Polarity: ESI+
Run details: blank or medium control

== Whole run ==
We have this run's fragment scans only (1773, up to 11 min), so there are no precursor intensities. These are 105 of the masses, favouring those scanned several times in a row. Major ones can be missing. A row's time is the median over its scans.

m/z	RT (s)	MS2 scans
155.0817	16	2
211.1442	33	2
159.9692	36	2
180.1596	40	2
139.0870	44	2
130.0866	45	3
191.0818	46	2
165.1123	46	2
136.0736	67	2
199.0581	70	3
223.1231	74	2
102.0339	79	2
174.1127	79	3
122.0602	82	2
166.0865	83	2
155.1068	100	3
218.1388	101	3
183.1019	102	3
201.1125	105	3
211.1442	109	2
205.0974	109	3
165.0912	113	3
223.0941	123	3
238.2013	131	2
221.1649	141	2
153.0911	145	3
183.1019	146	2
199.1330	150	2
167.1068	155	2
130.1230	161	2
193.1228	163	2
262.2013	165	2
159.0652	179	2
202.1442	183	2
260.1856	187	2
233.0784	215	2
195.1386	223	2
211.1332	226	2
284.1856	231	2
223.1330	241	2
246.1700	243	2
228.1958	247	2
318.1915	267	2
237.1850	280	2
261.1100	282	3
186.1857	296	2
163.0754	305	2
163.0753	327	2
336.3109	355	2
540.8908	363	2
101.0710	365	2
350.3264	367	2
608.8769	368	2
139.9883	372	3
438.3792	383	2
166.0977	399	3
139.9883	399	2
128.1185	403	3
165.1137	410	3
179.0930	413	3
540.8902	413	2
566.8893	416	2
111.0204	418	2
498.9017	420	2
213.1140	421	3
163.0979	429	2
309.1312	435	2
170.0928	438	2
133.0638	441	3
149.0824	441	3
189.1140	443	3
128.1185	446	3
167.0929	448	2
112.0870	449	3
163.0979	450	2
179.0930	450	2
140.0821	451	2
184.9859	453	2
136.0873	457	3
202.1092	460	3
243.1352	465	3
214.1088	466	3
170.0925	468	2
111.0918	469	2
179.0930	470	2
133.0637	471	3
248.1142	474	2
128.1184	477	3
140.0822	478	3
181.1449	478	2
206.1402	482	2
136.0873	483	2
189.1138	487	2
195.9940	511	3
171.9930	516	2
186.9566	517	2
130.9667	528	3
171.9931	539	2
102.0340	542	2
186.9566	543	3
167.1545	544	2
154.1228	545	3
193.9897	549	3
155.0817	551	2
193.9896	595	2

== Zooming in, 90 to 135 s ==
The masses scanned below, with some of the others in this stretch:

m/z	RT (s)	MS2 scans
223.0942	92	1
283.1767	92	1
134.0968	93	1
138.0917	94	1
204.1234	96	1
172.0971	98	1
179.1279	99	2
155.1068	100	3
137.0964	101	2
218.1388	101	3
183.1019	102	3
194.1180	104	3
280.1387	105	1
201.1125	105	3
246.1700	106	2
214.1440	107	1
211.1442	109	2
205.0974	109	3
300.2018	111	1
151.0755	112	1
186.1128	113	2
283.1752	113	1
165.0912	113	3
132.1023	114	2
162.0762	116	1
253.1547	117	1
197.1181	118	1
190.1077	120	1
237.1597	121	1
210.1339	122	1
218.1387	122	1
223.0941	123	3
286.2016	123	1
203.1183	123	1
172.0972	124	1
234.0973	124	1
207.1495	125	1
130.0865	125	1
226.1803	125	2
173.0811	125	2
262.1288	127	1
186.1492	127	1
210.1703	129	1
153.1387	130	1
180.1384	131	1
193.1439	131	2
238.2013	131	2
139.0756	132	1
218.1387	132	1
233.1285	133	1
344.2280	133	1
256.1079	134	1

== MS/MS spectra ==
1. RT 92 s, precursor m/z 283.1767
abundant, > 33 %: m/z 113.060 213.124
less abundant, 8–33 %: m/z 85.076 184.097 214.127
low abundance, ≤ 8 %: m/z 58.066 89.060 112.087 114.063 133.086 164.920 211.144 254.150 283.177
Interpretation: Assigned product ions: 213.124 C10H17N2O3+, 184.097 C9H14NO3+, 113.060 C6H9O2+. Tentative composition C13H23N4O3+. (p = 0.51)

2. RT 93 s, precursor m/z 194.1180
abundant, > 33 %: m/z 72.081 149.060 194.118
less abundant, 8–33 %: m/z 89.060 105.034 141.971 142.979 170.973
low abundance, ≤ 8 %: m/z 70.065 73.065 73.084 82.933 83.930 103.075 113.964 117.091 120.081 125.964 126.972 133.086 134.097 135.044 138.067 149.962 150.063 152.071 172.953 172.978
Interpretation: Assigned ions: 149.060 C9H9O2+, 105.034 C7H5O+, 72.081 C4H10N+. Ion C11H16NO2+, likely [M+H]+ of C11H15NO2; structure open. (p = 0.91).
Possible structures for C11H15NO2 [M+H]+ (probability): 2-(Dimethylamino)ethyl benzoate, CN(C)CCOC(=O)c1ccccc1 (0.40) | other (0.60)

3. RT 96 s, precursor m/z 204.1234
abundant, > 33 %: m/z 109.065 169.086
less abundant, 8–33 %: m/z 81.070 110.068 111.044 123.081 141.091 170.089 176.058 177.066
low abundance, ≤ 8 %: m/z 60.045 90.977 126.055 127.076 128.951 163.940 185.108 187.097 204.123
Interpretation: Fragments: 169.086 C9H13O3+, 141.091 C8H13O2+, 123.081 C8H11O+, 111.044 C6H7O2+, 109.065 C7H9O+, 81.070 C6H9+. Ion C9H18NO4+, likely [M+NH4]+ of C9H14O4; structure open. (p = 0.95). Class: Lactones.
Possible structures for C9H14O4 [M+NH4]+ (probability): 3-(2,2-dimethyl-5-oxooxolan-3-yl)propanoic acid, CC1(C)OC(=O)CC1CCC(=O)O (0.06) | 3-hydroxy-5,5-dimethyl-3-(2-oxopropyl)oxolan-2-one, CC(=O)CC1(O)CC(C)(C)OC1=O (0.04) | other (0.90)

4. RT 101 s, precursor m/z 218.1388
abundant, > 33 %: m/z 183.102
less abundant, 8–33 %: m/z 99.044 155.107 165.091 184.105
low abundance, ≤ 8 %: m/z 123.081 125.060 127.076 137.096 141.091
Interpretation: Peaks explained: 183.102 C10H15O3+, 165.091 C10H13O2+, 155.107 C9H15O2+, 137.096 C9H13O+, 123.081 C8H11O+, 99.044 C5H7O2+. Ion C10H20NO4+, likely [M+NH4]+ of C10H16O4; structure open. (p = 0.99).
Possible structures for C10H16O4 [M+NH4]+ (probability): 6,9-dioxo-decanoic acid, CC(=O)CCC(=O)CCCCC(=O)O (0.18) | other (0.82)

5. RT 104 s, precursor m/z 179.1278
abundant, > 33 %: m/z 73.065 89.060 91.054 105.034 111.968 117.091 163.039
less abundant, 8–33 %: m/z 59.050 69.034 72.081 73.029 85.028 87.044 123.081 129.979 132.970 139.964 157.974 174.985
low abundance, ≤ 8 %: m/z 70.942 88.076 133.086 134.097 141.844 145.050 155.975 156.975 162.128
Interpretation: Fragments: 117.091 C6H13O2+, 91.054 C7H7+, 89.060 C4H9O2+, 85.028 C4H5O2+, 73.065 C4H9O+, 73.029 C3H5O2+. Composition C8H19O4+; not identified further.

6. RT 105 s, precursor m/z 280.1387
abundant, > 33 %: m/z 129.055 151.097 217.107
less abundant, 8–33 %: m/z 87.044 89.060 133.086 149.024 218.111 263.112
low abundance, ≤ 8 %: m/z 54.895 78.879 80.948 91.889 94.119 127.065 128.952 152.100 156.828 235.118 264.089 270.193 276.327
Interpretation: Tentative composition C11H22NO7+. (p = 0.88)

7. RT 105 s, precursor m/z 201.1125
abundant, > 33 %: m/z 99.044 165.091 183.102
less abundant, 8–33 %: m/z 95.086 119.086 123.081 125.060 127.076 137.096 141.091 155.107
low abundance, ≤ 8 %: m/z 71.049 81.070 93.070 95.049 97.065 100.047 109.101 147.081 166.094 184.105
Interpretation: Comes out with scan 4, and together they fit one molecule, C10H16O4, as [M+NH4]+ there and [M+H]+ here. The ion is then C10H17O4+.

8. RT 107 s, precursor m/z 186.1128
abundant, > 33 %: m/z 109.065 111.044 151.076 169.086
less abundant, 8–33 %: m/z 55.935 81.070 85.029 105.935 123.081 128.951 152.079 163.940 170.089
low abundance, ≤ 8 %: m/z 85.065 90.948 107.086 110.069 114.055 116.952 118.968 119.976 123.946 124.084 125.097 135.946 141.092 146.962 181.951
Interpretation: Assigned product ions: 169.086 C9H13O3+, 151.076 C9H11O2+, 123.081 C8H11O+, 111.044 C6H7O2+, 109.065 C7H9O+, 81.070 C6H9+. Ion C9H16NO3+, likely [M+NH4]+ of C9H12O3; structure open. (p = 0.92).
Possible structures for C9H12O3 [M+NH4]+ (probability): 3-methyl-2-(3-oxobutyl)-2H-furan-5-one, CC(=O)CCC1OC(=O)C=C1C (0.21) | other (0.79)

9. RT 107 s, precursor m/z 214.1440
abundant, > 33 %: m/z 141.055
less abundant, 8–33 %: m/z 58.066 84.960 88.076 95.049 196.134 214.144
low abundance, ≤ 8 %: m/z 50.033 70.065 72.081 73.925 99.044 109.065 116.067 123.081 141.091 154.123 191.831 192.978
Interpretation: Composition C11H20NO3+; not identified further. (p = 0.99)

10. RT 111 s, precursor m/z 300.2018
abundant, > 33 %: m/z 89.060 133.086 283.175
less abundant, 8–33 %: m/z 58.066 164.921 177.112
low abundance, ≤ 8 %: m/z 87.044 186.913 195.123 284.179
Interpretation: Assigned ions: 283.175 C12H27O7+, 133.086 C6H13O3+, 89.060 C4H9O2+. Best structure, with high confidence: Hexaethylene glycol, OCCOCCOCCOCCOCCOCCO (C12H26O7, [M+NH4]+). (p = 0.93). Class: Organooxygen compounds.
Possible structures for C12H26O7 [M+NH4]+ (probability): Hexaethylene glycol, OCCOCCOCCOCCOCCOCCO (0.93) | other (0.07)

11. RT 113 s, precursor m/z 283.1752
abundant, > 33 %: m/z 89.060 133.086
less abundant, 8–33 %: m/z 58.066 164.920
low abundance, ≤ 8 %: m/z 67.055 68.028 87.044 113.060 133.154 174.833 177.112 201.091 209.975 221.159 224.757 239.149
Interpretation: Comes out with scan 10, and the two masses fit one molecule, C12H26O7, as [M+NH4]+ there and [M+H]+ here. Assigned ions: 239.149 C10H23O6+, 133.086 C6H13O3+, 89.060 C4H9O2+. Best structure, with high confidence: Hexaethylene glycol, OCCOCCOCCOCCOCCOCCO (C12H26O7, [M+H]+). (p = 0.91). Class: Organooxygen compounds.
Possible structures for C12H26O7 [M+H]+ (probability): Hexaethylene glycol, OCCOCCOCCOCCOCCOCCO (0.91) | other (0.09)

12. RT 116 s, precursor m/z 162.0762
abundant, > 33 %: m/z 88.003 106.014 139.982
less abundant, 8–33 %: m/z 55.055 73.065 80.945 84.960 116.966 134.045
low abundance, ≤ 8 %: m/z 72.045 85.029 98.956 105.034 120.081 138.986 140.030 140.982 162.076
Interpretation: Assigned product ions: 134.045 C4H8NO4+, 106.014 C2H4NO4+, 88.003 C2H2NO3+, 73.065 C4H9O+. Ion C6H12NO4+, likely [M+H]+ of C6H11NO4; structure open. (p = 0.93)

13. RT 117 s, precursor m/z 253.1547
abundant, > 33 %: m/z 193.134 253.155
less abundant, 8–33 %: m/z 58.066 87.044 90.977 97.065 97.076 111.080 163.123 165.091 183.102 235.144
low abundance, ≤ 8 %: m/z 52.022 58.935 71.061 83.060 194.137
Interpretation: Assigned ions: 193.134 C11H17N2O+, 97.076 C5H9N2+. Tentative composition C13H21N2O3+. (p = 0.80)

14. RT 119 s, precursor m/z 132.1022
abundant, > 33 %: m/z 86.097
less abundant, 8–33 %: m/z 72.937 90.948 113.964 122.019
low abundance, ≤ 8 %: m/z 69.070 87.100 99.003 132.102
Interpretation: Peaks explained: 86.097 C5H12N+, 69.070 C5H9+. Ion C6H14NO2+, likely [M+H]+ of C6H13NO2; structure open. (p = 0.99). Class: Carboxylic acids and derivatives.
Possible structures for C6H13NO2 [M+H]+ (probability): Leucine, CC(C)CC(N)C(=O)O (0.23) | Isoleucine, CCC(C)C(N)C(=O)O (0.12) | Norleucine, CCCCC(N)C(=O)O (0.05) | other (0.60)

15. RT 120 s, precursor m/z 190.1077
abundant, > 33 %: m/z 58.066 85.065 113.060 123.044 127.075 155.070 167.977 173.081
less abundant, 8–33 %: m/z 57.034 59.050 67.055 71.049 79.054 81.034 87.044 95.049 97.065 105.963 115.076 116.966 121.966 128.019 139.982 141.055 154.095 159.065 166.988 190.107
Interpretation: Fragments: 173.081 C8H13O4+, 155.070 C8H11O3+, 127.075 C7H11O2+, 123.044 C7H7O2+, 113.060 C6H9O2+, 85.065 C5H9O+. Composition C8H16NO4+; not identified further. (p = 0.99)

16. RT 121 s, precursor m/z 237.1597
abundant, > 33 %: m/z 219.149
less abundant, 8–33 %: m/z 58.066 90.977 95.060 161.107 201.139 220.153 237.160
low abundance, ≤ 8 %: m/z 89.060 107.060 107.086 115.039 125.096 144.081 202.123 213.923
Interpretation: Assigned product ions: 219.149 C13H19N2O+, 201.139 C13H17N2+, 161.107 C10H13N2+. Ion C13H21N2O2+, likely [M+H]+ of C13H20N2O2; structure open. (p = 0.84)

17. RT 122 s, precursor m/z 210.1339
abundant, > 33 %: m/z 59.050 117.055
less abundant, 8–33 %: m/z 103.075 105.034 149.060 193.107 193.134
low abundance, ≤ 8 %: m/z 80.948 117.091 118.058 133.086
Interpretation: Fragments: 117.055 C5H9O3+, 59.050 C3H7O+. Ion C8H20NO5+, likely [M+NH4]+ of C8H16O5; structure open. (p = 0.95)

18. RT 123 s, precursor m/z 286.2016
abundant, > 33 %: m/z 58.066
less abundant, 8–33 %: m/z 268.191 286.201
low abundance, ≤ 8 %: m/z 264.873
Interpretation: Fragments: 268.191 C15H26NO3+, 58.066 C3H8N+. Composition C15H28NO4+; not identified further. (p = 0.99)

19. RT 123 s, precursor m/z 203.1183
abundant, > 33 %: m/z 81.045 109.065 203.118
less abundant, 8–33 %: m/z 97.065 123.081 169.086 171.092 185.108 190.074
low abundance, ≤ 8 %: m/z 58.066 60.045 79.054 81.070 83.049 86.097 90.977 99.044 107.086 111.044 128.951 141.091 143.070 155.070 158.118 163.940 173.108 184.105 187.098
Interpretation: Assigned ions: 185.108 C12H13N2+, 109.065 C7H9O+, 81.045 C4H5N2+. Composition C12H15N2O+; not identified further. (p = 0.98).
Possible structures for C12H14N2O [M+H]+ (probability): [3-(1H-imidazol-5-ylmethyl)-2-methylphenyl]methanol, Cc1c(CO)cccc1Cc1cnc[nH]1 (0.10) | other (0.90)

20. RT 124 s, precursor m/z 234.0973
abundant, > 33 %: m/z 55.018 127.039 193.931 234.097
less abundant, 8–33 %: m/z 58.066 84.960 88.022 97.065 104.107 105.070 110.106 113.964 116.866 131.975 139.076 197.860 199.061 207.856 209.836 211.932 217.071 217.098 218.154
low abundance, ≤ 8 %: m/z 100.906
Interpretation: Fragments: 217.071 C9H13O6+, 127.039 C6H7O3+, 55.018 C3H3O+. Tentative composition C9H16NO6+. (p = 0.70)

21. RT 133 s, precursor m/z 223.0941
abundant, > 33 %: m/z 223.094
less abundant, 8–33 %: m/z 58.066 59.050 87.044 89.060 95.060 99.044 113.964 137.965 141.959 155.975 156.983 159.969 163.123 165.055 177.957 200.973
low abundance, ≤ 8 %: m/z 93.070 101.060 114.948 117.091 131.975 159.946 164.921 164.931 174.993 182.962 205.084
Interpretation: Composition C10H16NaO4+; not identified further. Another ion of the same compound would help confirm this. Much of the strong signal is not assigned to this ion.

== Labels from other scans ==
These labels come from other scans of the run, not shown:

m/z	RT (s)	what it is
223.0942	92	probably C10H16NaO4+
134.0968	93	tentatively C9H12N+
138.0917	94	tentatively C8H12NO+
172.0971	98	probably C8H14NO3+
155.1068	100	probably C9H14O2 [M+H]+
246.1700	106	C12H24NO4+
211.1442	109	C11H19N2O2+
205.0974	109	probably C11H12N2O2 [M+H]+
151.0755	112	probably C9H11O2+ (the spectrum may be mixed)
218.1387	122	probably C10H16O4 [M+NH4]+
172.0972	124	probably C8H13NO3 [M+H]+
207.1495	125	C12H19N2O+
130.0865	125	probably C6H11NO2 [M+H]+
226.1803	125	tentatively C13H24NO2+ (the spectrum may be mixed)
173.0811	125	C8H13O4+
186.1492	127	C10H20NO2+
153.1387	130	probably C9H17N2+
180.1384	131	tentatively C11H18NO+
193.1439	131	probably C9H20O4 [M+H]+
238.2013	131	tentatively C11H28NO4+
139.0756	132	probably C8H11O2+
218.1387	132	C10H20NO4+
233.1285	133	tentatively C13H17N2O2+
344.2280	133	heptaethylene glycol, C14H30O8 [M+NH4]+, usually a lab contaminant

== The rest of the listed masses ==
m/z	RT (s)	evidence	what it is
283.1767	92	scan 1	tentatively C13H23N4O3+
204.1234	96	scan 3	probably C9H14O4 [M+NH4]+
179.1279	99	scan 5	probably C8H19O4+
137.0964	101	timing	probably [M+H-H2O]+ of the molecule that gives 155.1068 (C9H14O2)
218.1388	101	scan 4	probably C10H16O4 [M+NH4]+
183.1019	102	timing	probably [M+H-H2O]+ of the molecule that gives 218.1388 (C10H16O4)
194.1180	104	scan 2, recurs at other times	probably C11H15NO2 [M+H]+ (perhaps background, or a peak's tail)
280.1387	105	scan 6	tentatively C11H22NO7+
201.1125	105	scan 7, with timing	probably [M+H]+ of the molecule that gives 218.1388 (C10H16O4)
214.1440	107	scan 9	C11H20NO3+
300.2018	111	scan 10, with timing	probably [M+NH4]+ of the molecule that gives 283.1752 (Hexaethylene glycol), usually a lab contaminant
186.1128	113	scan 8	probably C9H12O3 [M+NH4]+
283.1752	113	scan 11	Hexaethylene glycol, C12H26O7 [M+H]+, usually a lab contaminant
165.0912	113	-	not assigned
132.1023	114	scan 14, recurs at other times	probably C6H13NO2 [M+H]+ (perhaps background, or a peak's tail)
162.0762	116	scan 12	probably C6H11NO4 [M+H]+
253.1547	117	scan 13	tentatively C13H21N2O3+
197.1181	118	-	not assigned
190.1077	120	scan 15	C8H16NO4+
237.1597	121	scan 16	probably C13H20N2O2 [M+H]+
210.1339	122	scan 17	probably C8H16O5 [M+NH4]+
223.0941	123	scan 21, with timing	probably [M+Na]+ of the molecule that gives 218.1387 (C10H16O4)
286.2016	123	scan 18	C15H28NO4+
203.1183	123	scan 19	C12H15N2O+
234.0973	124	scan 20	tentatively C9H16NO6+
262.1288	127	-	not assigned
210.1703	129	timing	probably [M+NH4]+ of the molecule that gives 193.1439 (C9H20O4)
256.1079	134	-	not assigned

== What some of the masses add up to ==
- At 100 s, 2 masses probably come from one molecule, C9H14O2: 155.1068 [M+H]+ and 137.0964 [M+H-H2O]+.
- At 101 s, 3 masses probably come from one molecule, C10H16O4: 218.1388 [M+NH4]+, 201.1125 [M+H]+ and 183.1019 [M+H-H2O]+.
- At 113 s, 2 masses probably come from one molecule, Hexaethylene glycol (C12H26O7), usually a lab contaminant: 283.1752 [M+H]+ and 300.2018 [M+NH4]+.
- At 122 s, 2 masses probably come from one molecule, C10H16O4: 218.1387 [M+NH4]+ and 223.0941 [M+Na]+.
- At 131 s, 2 masses probably come from one molecule, C9H20O4: 193.1439 [M+H]+ and 210.1703 [M+NH4]+.